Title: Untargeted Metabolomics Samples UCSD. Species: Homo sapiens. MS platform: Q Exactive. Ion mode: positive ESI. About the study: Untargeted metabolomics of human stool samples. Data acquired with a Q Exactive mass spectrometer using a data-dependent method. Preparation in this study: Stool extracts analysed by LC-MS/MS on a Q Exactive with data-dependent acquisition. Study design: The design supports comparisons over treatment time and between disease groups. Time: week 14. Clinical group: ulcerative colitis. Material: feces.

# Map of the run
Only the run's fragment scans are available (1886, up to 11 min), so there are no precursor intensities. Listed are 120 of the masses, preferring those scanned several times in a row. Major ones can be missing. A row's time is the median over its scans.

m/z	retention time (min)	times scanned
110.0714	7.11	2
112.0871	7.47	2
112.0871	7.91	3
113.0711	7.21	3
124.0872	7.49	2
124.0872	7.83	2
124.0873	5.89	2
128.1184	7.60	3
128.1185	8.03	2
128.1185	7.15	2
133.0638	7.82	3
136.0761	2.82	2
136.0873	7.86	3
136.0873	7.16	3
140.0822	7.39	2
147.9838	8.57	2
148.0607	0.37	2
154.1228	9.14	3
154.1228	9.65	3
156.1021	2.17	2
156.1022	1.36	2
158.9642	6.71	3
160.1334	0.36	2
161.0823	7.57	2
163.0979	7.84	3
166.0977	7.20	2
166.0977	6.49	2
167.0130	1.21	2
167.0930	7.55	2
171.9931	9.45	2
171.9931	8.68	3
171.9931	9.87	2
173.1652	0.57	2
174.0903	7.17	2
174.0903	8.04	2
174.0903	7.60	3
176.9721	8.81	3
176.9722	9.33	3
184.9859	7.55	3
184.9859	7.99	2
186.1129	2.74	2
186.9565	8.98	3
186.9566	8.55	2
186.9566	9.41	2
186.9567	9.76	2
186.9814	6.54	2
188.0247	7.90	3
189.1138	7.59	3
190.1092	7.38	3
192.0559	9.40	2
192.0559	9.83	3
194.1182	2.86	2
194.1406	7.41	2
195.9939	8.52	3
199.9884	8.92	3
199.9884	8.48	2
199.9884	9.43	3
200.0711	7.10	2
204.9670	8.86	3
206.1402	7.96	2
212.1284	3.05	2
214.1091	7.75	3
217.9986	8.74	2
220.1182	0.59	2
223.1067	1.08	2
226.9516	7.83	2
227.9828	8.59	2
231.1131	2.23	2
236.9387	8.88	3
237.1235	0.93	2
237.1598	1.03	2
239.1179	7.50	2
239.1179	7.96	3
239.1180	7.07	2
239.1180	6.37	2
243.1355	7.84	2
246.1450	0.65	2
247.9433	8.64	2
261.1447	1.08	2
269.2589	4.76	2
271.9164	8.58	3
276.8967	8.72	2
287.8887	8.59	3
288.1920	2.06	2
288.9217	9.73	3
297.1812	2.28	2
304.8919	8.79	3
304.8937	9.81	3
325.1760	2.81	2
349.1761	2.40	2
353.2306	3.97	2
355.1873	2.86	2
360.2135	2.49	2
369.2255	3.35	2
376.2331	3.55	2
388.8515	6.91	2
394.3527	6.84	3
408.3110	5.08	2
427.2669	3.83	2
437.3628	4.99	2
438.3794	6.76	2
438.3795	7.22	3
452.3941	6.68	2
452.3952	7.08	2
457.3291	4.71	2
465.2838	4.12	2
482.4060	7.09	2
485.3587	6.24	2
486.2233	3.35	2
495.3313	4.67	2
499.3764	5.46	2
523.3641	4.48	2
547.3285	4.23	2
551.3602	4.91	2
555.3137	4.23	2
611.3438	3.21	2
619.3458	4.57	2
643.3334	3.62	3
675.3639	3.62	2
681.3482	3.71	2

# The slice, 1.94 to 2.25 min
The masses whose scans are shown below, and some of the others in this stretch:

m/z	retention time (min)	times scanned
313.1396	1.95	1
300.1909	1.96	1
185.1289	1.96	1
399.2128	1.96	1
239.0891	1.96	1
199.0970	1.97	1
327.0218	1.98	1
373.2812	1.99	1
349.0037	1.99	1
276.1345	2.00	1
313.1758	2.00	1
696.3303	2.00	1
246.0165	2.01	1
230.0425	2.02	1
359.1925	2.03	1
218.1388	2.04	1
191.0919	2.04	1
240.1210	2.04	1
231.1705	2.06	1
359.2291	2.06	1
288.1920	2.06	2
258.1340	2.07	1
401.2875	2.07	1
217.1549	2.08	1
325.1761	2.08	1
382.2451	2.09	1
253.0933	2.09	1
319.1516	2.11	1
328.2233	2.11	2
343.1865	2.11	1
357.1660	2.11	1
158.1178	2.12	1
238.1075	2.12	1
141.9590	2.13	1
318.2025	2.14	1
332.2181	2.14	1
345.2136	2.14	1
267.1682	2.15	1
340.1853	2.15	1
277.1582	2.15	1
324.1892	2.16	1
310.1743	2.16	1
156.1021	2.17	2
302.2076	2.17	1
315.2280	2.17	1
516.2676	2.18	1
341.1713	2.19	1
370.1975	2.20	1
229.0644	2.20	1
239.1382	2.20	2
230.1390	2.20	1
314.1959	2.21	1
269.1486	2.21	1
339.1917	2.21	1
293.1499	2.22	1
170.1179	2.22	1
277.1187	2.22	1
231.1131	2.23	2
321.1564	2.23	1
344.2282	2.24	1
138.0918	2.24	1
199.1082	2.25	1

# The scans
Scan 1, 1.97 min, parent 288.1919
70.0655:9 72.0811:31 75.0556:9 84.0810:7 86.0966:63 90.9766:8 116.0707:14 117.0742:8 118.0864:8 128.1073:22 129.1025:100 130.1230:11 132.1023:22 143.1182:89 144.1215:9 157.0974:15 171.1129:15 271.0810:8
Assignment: Likely formula C13H25N3O4 ([M+H]+, ion C13H26N3O4+).
Chance of each structure for C13H25N3O4 [M+H]+:
Gly-Ile-Val, CCC(C)C(NC(=O)CN)C(=O)NC(C(=O)O)C(C)C: 0.07
Gly-Val-Ile, CCC(C)C(NC(=O)C(NC(=O)CN)C(C)C)C(=O)O: 0.06
none of these: 0.87
Assigned peaks:
70.0655: C4H8N+
72.0811: C4H10N+
75.0556: C2H7N2O+
84.0810: C5H10N+
86.0966: C5H12N+
116.0707: C5H10NO2+ (C8H16N2O2 lost)
118.0864: C5H12NO2+ (C8H14N2O2 lost)
128.1073: C7H14NO+ (C6H12N2O3 lost)
129.1025: C6H13N2O+ (C7H13NO3 lost)
130.1230: C7H16NO+ (C6H10N2O3 lost)
132.1023: C6H14NO2+ (C7H12N2O2 lost)
143.1182: C7H15N2O+ (C6H11NO3 lost)
157.0974: C7H13N2O2+ (C6H13NO2 lost)
171.1129: C8H15N2O2+ (C5H11NO2 lost)

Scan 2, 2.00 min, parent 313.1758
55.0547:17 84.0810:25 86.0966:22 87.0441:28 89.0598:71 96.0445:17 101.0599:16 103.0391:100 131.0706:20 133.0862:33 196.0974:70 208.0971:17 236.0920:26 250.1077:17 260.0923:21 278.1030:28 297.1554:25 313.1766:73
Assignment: Ion formula probably C15H25N2O5+. Another ion of the same compound would help confirm this.
Assigned peaks:
55.0547: C4H7+
84.0810: C5H10N+
86.0966: C5H12N+
87.0441: C4H7O2+
89.0598: C4H9O2+
96.0445: C5H6NO+
101.0599: C5H9O2+
103.0391: C4H7O3+
131.0706: C6H11O3+ (C9H14N2O2 lost)
133.0862: C6H13O3+ (C9H12N2O2 lost)
196.0974: C10H14NO3+ (C5H11NO2 lost)
208.0971: C11H14NO3+ (C4H11NO2 lost)
236.0920: C12H14NO4+
250.1077: C13H16NO4+
313.1766: C15H25N2O5+ precursor

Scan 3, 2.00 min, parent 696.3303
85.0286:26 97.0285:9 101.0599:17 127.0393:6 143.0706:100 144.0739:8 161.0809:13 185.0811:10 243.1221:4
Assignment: Ion formula probably C27H54NO19+.
Assigned peaks:
85.0286: C4H5O2+
97.0285: C5H5O2+
101.0599: C5H9O2+
127.0393: C6H7O3+
143.0706: C7H11O3+
161.0809: C7H13O4+
185.0811: C9H13O4+
243.1221: C12H19O5+

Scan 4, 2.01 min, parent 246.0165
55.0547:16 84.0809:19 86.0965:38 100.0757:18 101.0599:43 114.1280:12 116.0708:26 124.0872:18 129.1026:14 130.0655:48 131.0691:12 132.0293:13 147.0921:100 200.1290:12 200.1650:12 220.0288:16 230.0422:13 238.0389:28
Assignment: Small ions: 55.0547 C4H7+.

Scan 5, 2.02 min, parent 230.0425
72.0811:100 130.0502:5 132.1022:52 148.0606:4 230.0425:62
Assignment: Ion formula C10H9NNaO4+; adduct and structure open. Another ion of the same compound would help confirm this. Some main peaks are unassigned, so the spectrum may be mixed.

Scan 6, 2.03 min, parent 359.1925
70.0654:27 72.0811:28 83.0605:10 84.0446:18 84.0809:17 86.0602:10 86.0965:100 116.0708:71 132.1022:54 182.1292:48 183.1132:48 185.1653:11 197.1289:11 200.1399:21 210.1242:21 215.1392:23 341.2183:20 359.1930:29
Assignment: Likely formula C15H26N4O6 ([M+H]+, ion C15H27N4O6+).
Assigned peaks:
70.0654: C4H8N+
72.0811: C4H10N+
83.0605: C4H7N2+
84.0446: C4H6NO+
84.0809: C5H10N+
86.0602: C4H8NO+
86.0965: C5H12N+
116.0708: C5H10NO2+
132.1022: C6H14NO2+
182.1292: C9H16N3O+ (C6H11NO5 lost)
183.1132: C9H15N2O2+ (C6H12N2O4 lost)
185.1653: C10H21N2O+ (C5H6N2O5 lost)
197.1289: C10H17N2O2+ (C5H10N2O4 lost)
200.1399: C9H18N3O2+ (C6H9NO4 lost)
210.1242: C10H16N3O2+ (C5H11NO4 lost)
215.1392: C10H19N2O3+ (C5H8N2O3 lost)
359.1930: C15H27N4O6+ precursor

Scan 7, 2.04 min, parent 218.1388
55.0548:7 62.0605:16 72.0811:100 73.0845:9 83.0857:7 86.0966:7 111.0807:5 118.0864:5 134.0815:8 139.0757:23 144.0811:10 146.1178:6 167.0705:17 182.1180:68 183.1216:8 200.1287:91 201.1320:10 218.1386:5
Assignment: Ion formula C10H20NO4+; adduct and structure open.
Assigned peaks:
55.0548: C4H7+ (C6H13NO4 lost)
62.0605: C2H8NO+ (C8H12O3 lost)
72.0811: C4H10N+ (C6H10O4 lost)
83.0857: C6H11+ (C4H9NO4 lost)
86.0966: C5H12N+ (C5H8O4 lost)
111.0807: C7H11O+ (C3H9NO3 lost)
118.0864: C5H12NO2+ (C5H8O2 lost)
134.0815: C5H12NO3+ (C5H8O lost)
139.0757: C8H11O2+
146.1178: C7H16NO2+ (C3H4O2 lost)
182.1180: C10H16NO2+ (2 H2O lost)
200.1287: C10H18NO3+ (H2O lost)
218.1386: C10H20NO4+ precursor

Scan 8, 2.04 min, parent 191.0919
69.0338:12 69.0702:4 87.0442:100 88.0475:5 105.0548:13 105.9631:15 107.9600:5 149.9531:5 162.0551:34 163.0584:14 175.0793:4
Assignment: Likely formula C8H14O5 ([M+H]+, ion C8H15O5+).
Assigned peaks:
69.0338: C4H5O+ (C4H10O4 lost)
69.0702: C5H9+ (C3H6O5 lost)
87.0442: C4H7O2+ (C4H8O3 lost)
105.0548: C4H9O3+ (C4H6O2 lost)

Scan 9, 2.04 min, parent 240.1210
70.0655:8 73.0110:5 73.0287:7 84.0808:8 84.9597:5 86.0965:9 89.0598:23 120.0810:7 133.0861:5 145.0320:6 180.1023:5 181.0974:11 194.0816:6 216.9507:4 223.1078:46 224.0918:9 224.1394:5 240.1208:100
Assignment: Ion formula C10H19NNaO4+; adduct and structure open. Another ion of the same compound would help confirm this.

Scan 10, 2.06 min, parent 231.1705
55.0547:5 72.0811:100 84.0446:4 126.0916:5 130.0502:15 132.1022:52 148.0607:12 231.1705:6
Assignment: Likely formula C11H22N2O3 ([M+H]+, ion C11H23N2O3+). Class: Carboxylic acids and derivatives.
Assigned peaks:
55.0547: C4H7+ (C7H16N2O3 lost)
72.0811: C4H10N+ (C7H13NO3 lost)
84.0446: C4H6NO+ (C7H17NO2 lost)
126.0916: C7H12NO+ (C4H11NO2 lost)
130.0502: C5H8NO3+ (C6H15N lost)
132.1022: C6H14NO2+ (C5H9NO lost)
231.1705: C11H23N2O3+ precursor

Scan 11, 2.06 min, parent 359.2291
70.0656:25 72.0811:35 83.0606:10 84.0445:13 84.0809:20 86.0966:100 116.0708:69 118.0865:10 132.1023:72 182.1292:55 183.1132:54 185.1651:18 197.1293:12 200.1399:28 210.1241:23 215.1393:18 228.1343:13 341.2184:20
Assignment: [M+H]+ of C16H30N4O5; a weak lead is Gln-Val-Leu, CC(C)CC(NC(=O)C(NC(=O)C(N)CCC(N)=O)C(C)C)C(=O)O or something close to it.
Chance of each structure for C16H30N4O5 [M+H]+:
Gln-Val-Leu, CC(C)CC(NC(=O)C(NC(=O)C(N)CCC(N)=O)C(C)C)C(=O)O: 0.33
Gln-Val-Ile, CCC(C)C(NC(=O)C(NC(=O)C(N)CCC(N)=O)C(C)C)C(=O)O: 0.12
none of these: 0.55
Assigned peaks:
70.0656: C4H8N+
72.0811: C4H10N+
83.0606: C4H7N2+
84.0445: C4H6NO+
84.0809: C5H10N+
86.0966: C5H12N+
116.0708: C5H10NO2+
118.0865: C5H12NO2+
132.1023: C6H14NO2+
182.1292: C9H16N3O+ (C7H15NO4 lost)
183.1132: C9H15N2O2+ (C7H16N2O3 lost)
185.1651: C10H21N2O+ (C6H10N2O4 lost)
197.1293: C10H17N2O2+ (C6H14N2O3 lost)
200.1399: C9H18N3O2+ (C7H13NO3 lost)
210.1241: C10H16N3O2+ (C6H15NO3 lost)
215.1393: C10H19N2O3+ (C6H12N2O2 lost)
228.1343: C10H18N3O3+ (C6H13NO2 lost)
341.2184: C16H29N4O4+ (H2O lost)

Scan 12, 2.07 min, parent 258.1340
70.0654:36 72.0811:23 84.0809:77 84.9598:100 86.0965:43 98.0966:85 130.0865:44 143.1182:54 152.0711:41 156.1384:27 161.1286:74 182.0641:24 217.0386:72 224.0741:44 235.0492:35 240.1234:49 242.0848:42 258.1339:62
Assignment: Ion formula C12H20NO5+; adduct and structure open. This scan alone may not settle the call.
Assigned peaks:
70.0654: C4H8N+ (C8H12O5 lost)
72.0811: C4H10N+ (C8H10O5 lost)
84.0809: C5H10N+ (C7H10O5 lost)
86.0965: C5H12N+ (C7H8O5 lost)
98.0966: C6H12N+ (C6H8O5 lost)
130.0865: C6H12NO2+ (C6H8O3 lost)
152.0711: C8H10NO2+ (C4H10O3 lost)
156.1384: C9H18NO+ (C3H2O4 lost)
240.1234: C12H18NO4+ (H2O lost)
258.1339: C12H20NO5+ precursor

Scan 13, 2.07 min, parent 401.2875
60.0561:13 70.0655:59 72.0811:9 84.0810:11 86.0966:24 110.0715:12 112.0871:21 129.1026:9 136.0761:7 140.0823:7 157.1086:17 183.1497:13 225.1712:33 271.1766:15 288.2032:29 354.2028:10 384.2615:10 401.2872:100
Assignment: Likely formula C18H36N6O4 ([M+H]+, ion C18H37N6O4+). Class: Polypeptides.
Chance of each structure for C18H36N6O4 [M+H]+:
Arg-Ile-Ile, CCC(C)C(NC(=O)C(NC(=O)C(N)CCCN=C(N)N)C(C)CC)C(=O)O: 0.08
Arg-Ile-Leu, CCC(C)C(NC(=O)C(N)CCCN=C(N)N)C(=O)NC(CC(C)C)C(=O)O: 0.04
Arg-Leu-Ile, CCC(C)C(NC(=O)C(CC(C)C)NC(=O)C(N)CCCN=C(N)N)C(=O)O: 0.04
none of these: 0.84
Assigned peaks:
70.0655: C4H8N+
72.0811: C4H10N+
84.0810: C5H10N+
86.0966: C5H12N+
110.0715: C5H8N3+
112.0871: C5H10N3+
129.1026: C6H13N2O+
136.0761: C8H10NO+
140.0823: C6H10N3O+
157.1086: C6H13N4O+
183.1497: C10H19N2O+
225.1712: C11H21N4O+ (C7H16N2O3 lost)
271.1766: C12H23N4O3+ (C6H14N2O lost)
288.2032: C12H26N5O3+ (C6H11NO lost)
384.2615: C18H34N5O4+ (NH3 lost)
401.2872: C18H37N6O4+ precursor

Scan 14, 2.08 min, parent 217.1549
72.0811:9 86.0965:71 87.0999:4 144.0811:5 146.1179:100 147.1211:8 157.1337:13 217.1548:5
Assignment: Likely formula C10H20N2O3 ([M+H]+, ion C10H21N2O3+). Class: Carboxylic acids and derivatives.
Assigned peaks:
72.0811: C4H10N+ (C6H11NO3 lost)
86.0965: C5H12N+ (C5H9NO3 lost)
146.1179: C7H16NO2+ (C3H5NO lost)
157.1337: C8H17N2O+ (C2H4O2 lost)
217.1548: C10H21N2O3+ precursor

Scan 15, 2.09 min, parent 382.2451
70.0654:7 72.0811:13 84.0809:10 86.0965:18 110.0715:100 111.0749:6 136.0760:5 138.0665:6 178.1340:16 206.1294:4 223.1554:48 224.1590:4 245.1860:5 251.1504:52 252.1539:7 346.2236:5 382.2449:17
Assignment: Likely formula C18H31N5O4 ([M+H]+, ion C18H32N5O4+). Class: Polypeptides.
Chance of each structure for C18H31N5O4 [M+H]+:
CC(C)CC(NC(=O)C(CC(C)C)NC(=O)C(N)Cc1cnc[nH]1)C(=O)O: 0.16
CCC(C)C(NC(=O)C(CC(C)C)NC(=O)C(N)Cc1cnc[nH]1)C(=O)O: 0.08
CCC(C)C(NC(=O)C(NC(=O)C(N)Cc1cnc[nH]1)C(C)CC)C(=O)O: 0.08
CCC(C)C(NC(=O)C(N)Cc1cnc[nH]1)C(=O)NC(CC(C)C)C(=O)O: 0.06
none of these: 0.62
Assigned peaks:
70.0654: C4H8N+
72.0811: C4H10N+
84.0809: C5H10N+
86.0965: C5H12N+
110.0715: C5H8N3+
136.0760: C8H10NO+
138.0665: C6H8N3O+
178.1340: C10H16N3+
206.1294: C11H16N3O+ (C7H16N2O3 lost)
223.1554: C11H19N4O+ (C7H13NO3 lost)
245.1860: C12H25N2O3+ (C6H7N3O lost)
251.1504: C12H19N4O2+ (C6H13NO2 lost)
346.2236: C18H28N5O2+ (2 H2O lost)
382.2449: C18H32N5O4+ precursor

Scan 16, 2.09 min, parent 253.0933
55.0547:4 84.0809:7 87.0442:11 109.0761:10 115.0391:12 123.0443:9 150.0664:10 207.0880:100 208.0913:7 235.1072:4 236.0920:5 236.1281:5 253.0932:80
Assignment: Likely formula C10H12N4O4 ([M+H]+, ion C10H13N4O4+).
Assigned peaks:
55.0547: C4H7+ (C6H6N4O4 lost)
84.0809: C5H10N+ (C5H3N3O4 lost)
87.0442: C4H7O2+ (C6H6N4O2 lost)
109.0761: C6H9N2+ (C4H4N2O4 lost)
115.0391: C5H7O3+ (C5H6N4O lost)
123.0443: C7H7O2+ (C3H6N4O2 lost)
150.0664: C7H8N3O+ (C3H5NO3 lost)
207.0880: C9H11N4O2+ (CH2O2 lost)
253.0932: C10H13N4O4+ precursor

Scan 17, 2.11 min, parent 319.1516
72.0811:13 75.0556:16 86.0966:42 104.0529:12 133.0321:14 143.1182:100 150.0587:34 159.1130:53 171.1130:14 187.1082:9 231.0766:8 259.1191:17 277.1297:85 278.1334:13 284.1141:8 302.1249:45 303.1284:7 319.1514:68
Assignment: Ion formula probably C14H19N6O3+. This scan alone may not settle the call.
Assigned peaks:
72.0811: C4H10N+
75.0556: C2H7N2O+
86.0966: C5H12N+
143.1182: C7H15N2O+ (C7H4N4O2 lost)
159.1130: C7H15N2O2+ (C7H4N4O lost)
171.1130: C8H15N2O2+ (C6H4N4O lost)
187.1082: C8H15N2O3+ (C6H4N4 lost)
231.0766: C12H11N2O3+ (C2H8N4 lost)
259.1191: C13H15N4O2+ (CH4N2O lost)
277.1297: C13H17N4O3+ (CH2N2 lost)
284.1141: C14H14N5O2+ (H2O + NH3 lost)
302.1249: C14H16N5O3+ (NH3 lost)
319.1514: C14H19N6O3+ precursor

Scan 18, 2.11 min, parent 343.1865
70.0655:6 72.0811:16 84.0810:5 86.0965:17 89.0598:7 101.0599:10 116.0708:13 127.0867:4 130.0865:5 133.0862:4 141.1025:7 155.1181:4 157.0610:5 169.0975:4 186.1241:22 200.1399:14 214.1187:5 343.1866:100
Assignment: Ion formula probably C16H27N2O6+. Another ion of the same compound would help confirm this.
Assigned peaks:
70.0655: C4H8N+
72.0811: C4H10N+
84.0810: C5H10N+
86.0965: C5H12N+
89.0598: C4H9O2+
101.0599: C5H9O2+
116.0708: C5H10NO2+
127.0867: C6H11N2O+
130.0865: C6H12NO2+
133.0862: C6H13O3+
141.1025: C7H13N2O+
155.1181: C8H15N2O+ (C8H12O5 lost)
157.0610: C6H9N2O3+ (C10H18O3 lost)
169.0975: C8H13N2O2+ (C8H14O4 lost)
343.1866: C16H27N2O6+ precursor

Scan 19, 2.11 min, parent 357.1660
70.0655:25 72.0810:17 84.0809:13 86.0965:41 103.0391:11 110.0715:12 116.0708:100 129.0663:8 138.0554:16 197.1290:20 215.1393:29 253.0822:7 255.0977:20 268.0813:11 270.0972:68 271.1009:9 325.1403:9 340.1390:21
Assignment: Ion formula probably C16H25N2O7+. Class: Carboxylic acids and derivatives.
Assigned peaks:
70.0655: C4H8N+
72.0810: C4H10N+
84.0809: C5H10N+
86.0965: C5H12N+
103.0391: C4H7O3+
116.0708: C5H10NO2+
129.0663: C5H9N2O2+
138.0554: C7H8NO2+
197.1290: C10H17N2O2+ (C6H8O5 lost)
215.1393: C10H19N2O3+ (C6H6O4 lost)
253.0822: C11H13N2O5+ (C5H12O2 lost)
255.0977: C11H15N2O5+ (C5H10O2 lost)
268.0813: C12H14NO6+ (C4H11NO lost)
270.0972: C12H16NO6+ (C4H9NO lost)
325.1403: C15H21N2O6+ (CH4O lost)
340.1390: C16H22NO7+ (NH3 lost)

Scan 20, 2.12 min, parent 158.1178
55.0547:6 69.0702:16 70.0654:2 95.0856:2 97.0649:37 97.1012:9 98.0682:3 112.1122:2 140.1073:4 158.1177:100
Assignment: Ion formula C8H16NO2+; adduct and structure open.
Assigned peaks:
55.0547: C4H7+ (C4H9NO2 lost)
69.0702: C5H9+ (C3H7NO2 lost)
70.0654: C4H8N+ (C4H8O2 lost)
95.0856: C7H11+ (CH5NO2 lost)
97.0649: C6H9O+ (C2H7NO lost)
97.1012: C7H13+ (CH3NO2 lost)
112.1122: C7H14N+ (CH2O2 lost)
140.1073: C8H14NO+ (H2O lost)
158.1177: C8H16NO2+ precursor

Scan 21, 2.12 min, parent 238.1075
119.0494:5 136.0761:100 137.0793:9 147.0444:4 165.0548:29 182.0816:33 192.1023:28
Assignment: [M+H]+ of C12H15NO4; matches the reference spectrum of CCC(=O)NC(Cc1ccc(O)cc1)C(=O)O.
Assigned peaks:
119.0494: C8H7O+ (C4H9NO3 lost)
136.0761: C8H10NO+ tyrosine immonium
147.0444: C9H7O2+ (C3H9NO2 lost)
165.0548: C9H9O3+ (*C(Cc1ccc(O)cc1)C(=O)O)
182.0816: C9H12NO3+ (*NC(Cc1ccc(O)cc1)C(=O)O)
192.1023: C11H14NO2+ (CH2O2 lost)

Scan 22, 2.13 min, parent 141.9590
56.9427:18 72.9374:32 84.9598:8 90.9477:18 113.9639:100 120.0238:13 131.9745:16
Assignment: Reads as inorganic or metal-containing ion.

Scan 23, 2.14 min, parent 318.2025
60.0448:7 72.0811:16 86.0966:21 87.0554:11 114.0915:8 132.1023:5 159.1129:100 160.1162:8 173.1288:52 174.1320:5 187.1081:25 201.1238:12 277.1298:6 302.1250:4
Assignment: Likely formula C14H27N3O5 ([M+H]+, ion C14H28N3O5+). Class: Carboxylic acids and derivatives.
Chance of each structure for C14H27N3O5 [M+H]+:
Ser-Val-Ile, CCC(C)C(NC(=O)C(NC(=O)C(N)CO)C(C)C)C(=O)O: 0.20
Ser-Val-Leu, CC(C)CC(NC(=O)C(NC(=O)C(N)CO)C(C)C)C(=O)O: 0.15
Ser-Leu-Val, CC(C)CC(NC(=O)C(N)CO)C(=O)NC(C(=O)O)C(C)C: 0.07
none of these: 0.58
Assigned peaks:
60.0448: C2H6NO+
72.0811: C4H10N+
86.0966: C5H12N+
87.0554: C3H7N2O+
114.0915: C6H12NO+
132.1023: C6H14NO2+ (C8H14N2O3 lost)
159.1129: C7H15N2O2+ (C7H13NO3 lost)
173.1288: C8H17N2O2+ (C6H11NO3 lost)
187.1081: C8H15N2O3+ (C6H13NO2 lost)
201.1238: C9H17N2O3+ (C5H11NO2 lost)

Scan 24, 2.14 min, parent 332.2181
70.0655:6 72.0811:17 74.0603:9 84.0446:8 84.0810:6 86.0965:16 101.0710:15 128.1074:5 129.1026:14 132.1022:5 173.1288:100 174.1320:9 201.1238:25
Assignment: Likely formula C15H29N3O5 ([M+H]+, ion C15H30N3O5+).
Chance of each structure for C15H29N3O5 [M+H]+:
Thr-Val-Leu, CC(C)CC(NC(=O)C(NC(=O)C(N)C(C)O)C(C)C)C(=O)O: 0.20
Thr-Val-Ile, CCC(C)C(NC(=O)C(NC(=O)C(N)C(C)O)C(C)C)C(=O)O: 0.14
none of these: 0.66
Assigned peaks:
70.0655: C4H8N+
72.0811: C4H10N+
74.0603: C3H8NO+
84.0446: C4H6NO+
84.0810: C5H10N+
86.0965: C5H12N+
101.0710: C4H9N2O+
128.1074: C7H14NO+
129.1026: C6H13N2O+
132.1022: C6H14NO2+
173.1288: C8H17N2O2+ (C7H13NO3 lost)
201.1238: C9H17N2O3+ (C6H13NO2 lost)

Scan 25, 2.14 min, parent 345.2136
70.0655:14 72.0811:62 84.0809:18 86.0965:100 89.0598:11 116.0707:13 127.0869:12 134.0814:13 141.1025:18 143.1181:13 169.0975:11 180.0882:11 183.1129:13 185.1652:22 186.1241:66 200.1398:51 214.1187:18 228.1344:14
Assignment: Likely formula C15H28N4O5 ([M+H]+, ion C15H29N4O5+).
Assigned peaks:
70.0655: C4H8N+
72.0811: C4H10N+
84.0809: C5H10N+
86.0965: C5H12N+
89.0598: C4H9O2+
116.0707: C5H10NO2+
127.0869: C6H11N2O+
134.0814: C5H12NO3+
141.1025: C7H13N2O+
143.1181: C7H15N2O+
169.0975: C8H13N2O2+ (C7H16N2O3 lost)
183.1129: C9H15N2O2+ (C6H14N2O3 lost)
185.1652: C10H21N2O+ (C5H8N2O4 lost)
186.1241: C8H16N3O2+ (C7H13NO3 lost)
200.1398: C9H18N3O2+ (C6H11NO3 lost)
214.1187: C9H16N3O3+ (C6H13NO2 lost)
228.1344: C10H18N3O3+ (C5H11NO2 lost)

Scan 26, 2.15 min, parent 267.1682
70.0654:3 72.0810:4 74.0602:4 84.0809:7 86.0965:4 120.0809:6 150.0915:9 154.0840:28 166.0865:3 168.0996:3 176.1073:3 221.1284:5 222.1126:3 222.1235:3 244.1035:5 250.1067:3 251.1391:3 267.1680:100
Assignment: Ion formula probably C12H24N2NaO3+. Class: Carboxylic acids and derivatives.
Chance of each structure for C12H24N2O3 [M+Na]+:
Leucylleucine, CC(C)CC(N)C(=O)NC(CC(C)C)C(=O)O: 0.35
H-Leu-Ile-OH, CCC(C)C(NC(=O)C(N)CC(C)C)C(=O)O: 0.05
none of these: 0.60
Assigned peaks:
70.0654: C4H8N+ (C8H16NNaO3 lost)
72.0810: C4H10N+ (C8H14NNaO3 lost)
74.0602: C3H8NO+ (C9H16NNaO2 lost)
84.0809: C5H10N+ (C7H14NNaO3 lost)
86.0965: C5H12N+ (C7H12NNaO3 lost)
120.0809: C8H10N+
150.0915: C9H12NO+
154.0840: C6H13NNaO2+ (C6H11NO lost)
166.0865: C9H12NO2+
168.0996: C7H15NNaO2+ (C5H9NO lost)
176.1073: C11H14NO+
267.1680: C12H24N2NaO3+ precursor

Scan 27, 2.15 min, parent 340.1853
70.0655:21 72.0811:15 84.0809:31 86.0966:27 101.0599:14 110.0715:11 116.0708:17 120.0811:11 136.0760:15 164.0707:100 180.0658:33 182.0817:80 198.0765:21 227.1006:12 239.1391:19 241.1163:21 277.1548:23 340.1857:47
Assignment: Elutes with scan 23, and together they fit one molecule, C14H27N3O5, as [M+H]+ there and [M+Na]+ here. That would make the ion C14H27N3NaO5+.
Assigned peaks:
70.0655: C4H8N+
72.0811: C4H10N+
84.0809: C5H10N+
86.0966: C5H12N+
101.0599: C5H9O2+
110.0715: C5H8N3+
116.0708: C5H10NO2+
120.0811: C8H10N+
136.0760: C8H10NO+
164.0707: C9H10NO2+
180.0658: C9H10NO3+
182.0817: C9H12NO3+
198.0765: C9H12NO4+
227.1006: C8H16N2NaO4+ (C6H11NO lost)
239.1391: C12H19N2O3+
241.1163: C9H18N2NaO4+ (C5H9NO lost)
340.1857: C14H27N3NaO5+ precursor

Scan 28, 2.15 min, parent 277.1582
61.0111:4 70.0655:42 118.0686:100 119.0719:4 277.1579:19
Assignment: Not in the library, but it fragments like Met-Leu (CSCCC(N)C(=O)NC(CC(C)C)C(=O)O) offset by +14.0157 = +CH2. Likely C12H24N2O3S, observed as [M+H]+. Probably one more CH2 (methylated form or homolog); the site is not known.
Assigned peaks:
61.0111: C2H5S+
70.0655: C4H8N+
118.0686: C5H12NS+ (C7H13NO3 lost)
277.1579: C12H25N2O3S+ precursor

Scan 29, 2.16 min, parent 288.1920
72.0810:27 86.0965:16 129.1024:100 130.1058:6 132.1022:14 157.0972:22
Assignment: Likely formula C13H25N3O4 ([M+H]+, ion C13H26N3O4+). Class: Carboxylic acids and derivatives.
Chance of each structure for C13H25N3O4 [M+H]+:
Gly-Val-Leu, CC(C)CC(NC(=O)C(NC(=O)CN)C(C)C)C(=O)O: 0.32
Gly-Val-Ile, CCC(C)C(NC(=O)C(NC(=O)CN)C(C)C)C(=O)O: 0.07
none of these: 0.61
Assigned peaks:
72.0810: C4H10N+
86.0965: C5H12N+
129.1024: C6H13N2O+ (C7H13NO3 lost)
132.1022: C6H14NO2+ (C7H12N2O2 lost)
157.0972: C7H13N2O2+ (C6H13NO2 lost)

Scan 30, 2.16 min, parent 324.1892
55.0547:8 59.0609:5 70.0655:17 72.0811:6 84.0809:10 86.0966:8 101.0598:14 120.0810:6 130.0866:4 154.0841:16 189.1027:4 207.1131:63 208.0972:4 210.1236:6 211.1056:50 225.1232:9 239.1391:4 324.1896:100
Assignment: Likely formula C14H27N3O4 ([M+Na]+, ion C14H27N3NaO4+).
Assigned peaks:
55.0547: C4H7+
59.0609: C2H7N2+
70.0655: C4H8N+
72.0811: C4H10N+
84.0809: C5H10N+
86.0966: C5H12N+
101.0598: C5H9O2+
120.0810: C8H10N+
130.0866: C6H12NO2+ (C8H15N2NaO2 lost)
154.0841: C6H13NNaO2+ (C8H14N2O2 lost)
189.1027: C11H13N2O+
207.1131: C11H15N2O2+
208.0972: C11H14NO3+
210.1236: C10H16N3O2+
211.1056: C8H16N2NaO3+ (C6H11NO lost)
225.1232: C11H17N2O3+
239.1391: C12H19N2O3+
324.1896: C14H27N3NaO4+ precursor

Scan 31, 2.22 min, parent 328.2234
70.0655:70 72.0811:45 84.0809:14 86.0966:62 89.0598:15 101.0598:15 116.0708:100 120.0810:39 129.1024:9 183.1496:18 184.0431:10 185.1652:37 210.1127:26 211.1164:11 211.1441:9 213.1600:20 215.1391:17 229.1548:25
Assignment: [M+H]+ of C16H29N3O4; a weak lead is Leu-Val-Pro, CC(C)CC(N)C(=O)NC(C(=O)N1CCCC1C(=O)O)C(C)C or something close to it. Class: Carboxylic acids and derivatives.
Assigned peaks:
70.0655: C4H8N+
72.0811: C4H10N+
84.0809: C5H10N+
86.0966: C5H12N+
101.0598: C5H9O2+
116.0708: C5H10NO2+
120.0810: C8H10N+
129.1024: C6H13N2O+ (C10H17NO3 lost)
183.1496: C10H19N2O+ (C6H11NO3 lost)
185.1652: C10H21N2O+ (C6H9NO3 lost)
210.1127: C11H16NO3+ (C5H14N2O lost)
211.1441: C11H19N2O2+ (C5H11NO2 lost)
213.1600: C11H21N2O2+ (C5H9NO2 lost)
215.1391: C10H19N2O3+ (C6H11NO lost)
229.1548: C11H21N2O3+ (C5H9NO lost)

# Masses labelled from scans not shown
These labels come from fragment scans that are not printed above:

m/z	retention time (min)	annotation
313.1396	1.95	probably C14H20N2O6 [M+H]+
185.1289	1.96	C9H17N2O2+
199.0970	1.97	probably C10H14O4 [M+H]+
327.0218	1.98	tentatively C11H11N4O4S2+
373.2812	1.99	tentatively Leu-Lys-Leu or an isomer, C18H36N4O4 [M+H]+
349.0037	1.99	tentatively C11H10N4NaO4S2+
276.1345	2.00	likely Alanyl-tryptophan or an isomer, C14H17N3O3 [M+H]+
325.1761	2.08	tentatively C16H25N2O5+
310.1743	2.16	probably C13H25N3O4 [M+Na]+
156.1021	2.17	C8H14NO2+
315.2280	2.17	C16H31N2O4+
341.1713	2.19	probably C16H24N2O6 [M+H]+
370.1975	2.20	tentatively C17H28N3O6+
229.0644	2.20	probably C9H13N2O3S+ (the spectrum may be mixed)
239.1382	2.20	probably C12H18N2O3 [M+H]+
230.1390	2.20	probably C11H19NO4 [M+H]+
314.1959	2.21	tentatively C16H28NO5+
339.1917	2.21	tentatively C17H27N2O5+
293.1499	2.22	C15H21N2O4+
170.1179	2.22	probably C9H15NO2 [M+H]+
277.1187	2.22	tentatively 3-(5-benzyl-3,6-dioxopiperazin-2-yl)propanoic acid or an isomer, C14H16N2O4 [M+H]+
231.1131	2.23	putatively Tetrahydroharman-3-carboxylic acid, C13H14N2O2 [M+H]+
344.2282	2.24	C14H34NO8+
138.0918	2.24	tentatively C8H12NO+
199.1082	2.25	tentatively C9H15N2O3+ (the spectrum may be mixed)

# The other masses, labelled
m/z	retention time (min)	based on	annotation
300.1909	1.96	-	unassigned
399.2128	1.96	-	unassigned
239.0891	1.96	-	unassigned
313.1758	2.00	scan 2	tentatively C15H25N2O5+
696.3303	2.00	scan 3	tentatively C27H54NO19+
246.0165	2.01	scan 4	unassigned
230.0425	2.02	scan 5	probably C10H9NNaO4+ (the spectrum may be mixed)
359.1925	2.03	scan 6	probably C15H26N4O6 [M+H]+
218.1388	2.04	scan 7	C10H20NO4+
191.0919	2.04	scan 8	probably C8H14O5 [M+H]+
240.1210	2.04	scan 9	probably C10H19NNaO4+
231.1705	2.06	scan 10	probably C11H22N2O3 [M+H]+
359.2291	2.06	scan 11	tentatively Gln-Val-Leu or an isomer, C16H30N4O5 [M+H]+
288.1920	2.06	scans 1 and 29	probably C13H25N3O4 [M+H]+
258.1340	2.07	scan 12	probably C12H20NO5+
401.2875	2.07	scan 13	probably C18H36N6O4 [M+H]+
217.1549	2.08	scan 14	probably C10H20N2O3 [M+H]+
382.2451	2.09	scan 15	probably C18H31N5O4 [M+H]+
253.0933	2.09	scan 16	probably C10H12N4O4 [M+H]+
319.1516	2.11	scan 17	tentatively C14H19N6O3+
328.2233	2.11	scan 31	tentatively Leu-Val-Pro or an isomer, C16H29N3O4 [M+H]+
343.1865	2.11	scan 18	tentatively C16H27N2O6+
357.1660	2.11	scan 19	tentatively C16H25N2O7+
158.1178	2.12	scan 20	C8H16NO2+
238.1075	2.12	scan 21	putatively CCC(=O)NC(Cc1ccc(O)cc1)C(=O)O, C12H15NO4 [M+H]+
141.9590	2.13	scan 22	probably an inorganic or metal-containing ion
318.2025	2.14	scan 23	probably C14H27N3O5 [M+H]+
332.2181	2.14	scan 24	probably C15H29N3O5 [M+H]+
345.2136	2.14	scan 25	probably C15H28N4O5 [M+H]+
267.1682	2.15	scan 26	tentatively C12H24N2NaO3+
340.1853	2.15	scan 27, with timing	probably [M+Na]+ of the molecule that gives 318.2025 (C14H27N3O5)
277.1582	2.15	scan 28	probably C12H24N2O3S [M+H]+
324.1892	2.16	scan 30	probably C14H27N3O4 [M+Na]+
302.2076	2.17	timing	probably [M+H]+ of the molecule that gives 324.1892 (C14H27N3O4)
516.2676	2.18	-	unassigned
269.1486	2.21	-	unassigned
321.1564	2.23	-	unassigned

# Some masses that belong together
- At 2.14 min, 2 masses probably come from one molecule, C14H27N3O5: 318.2025 [M+H]+ and 340.1853 [M+Na]+.
- At 2.16 min, 2 masses probably come from one molecule, C14H27N3O4: 324.1892 [M+Na]+ and 302.2076 [M+H]+.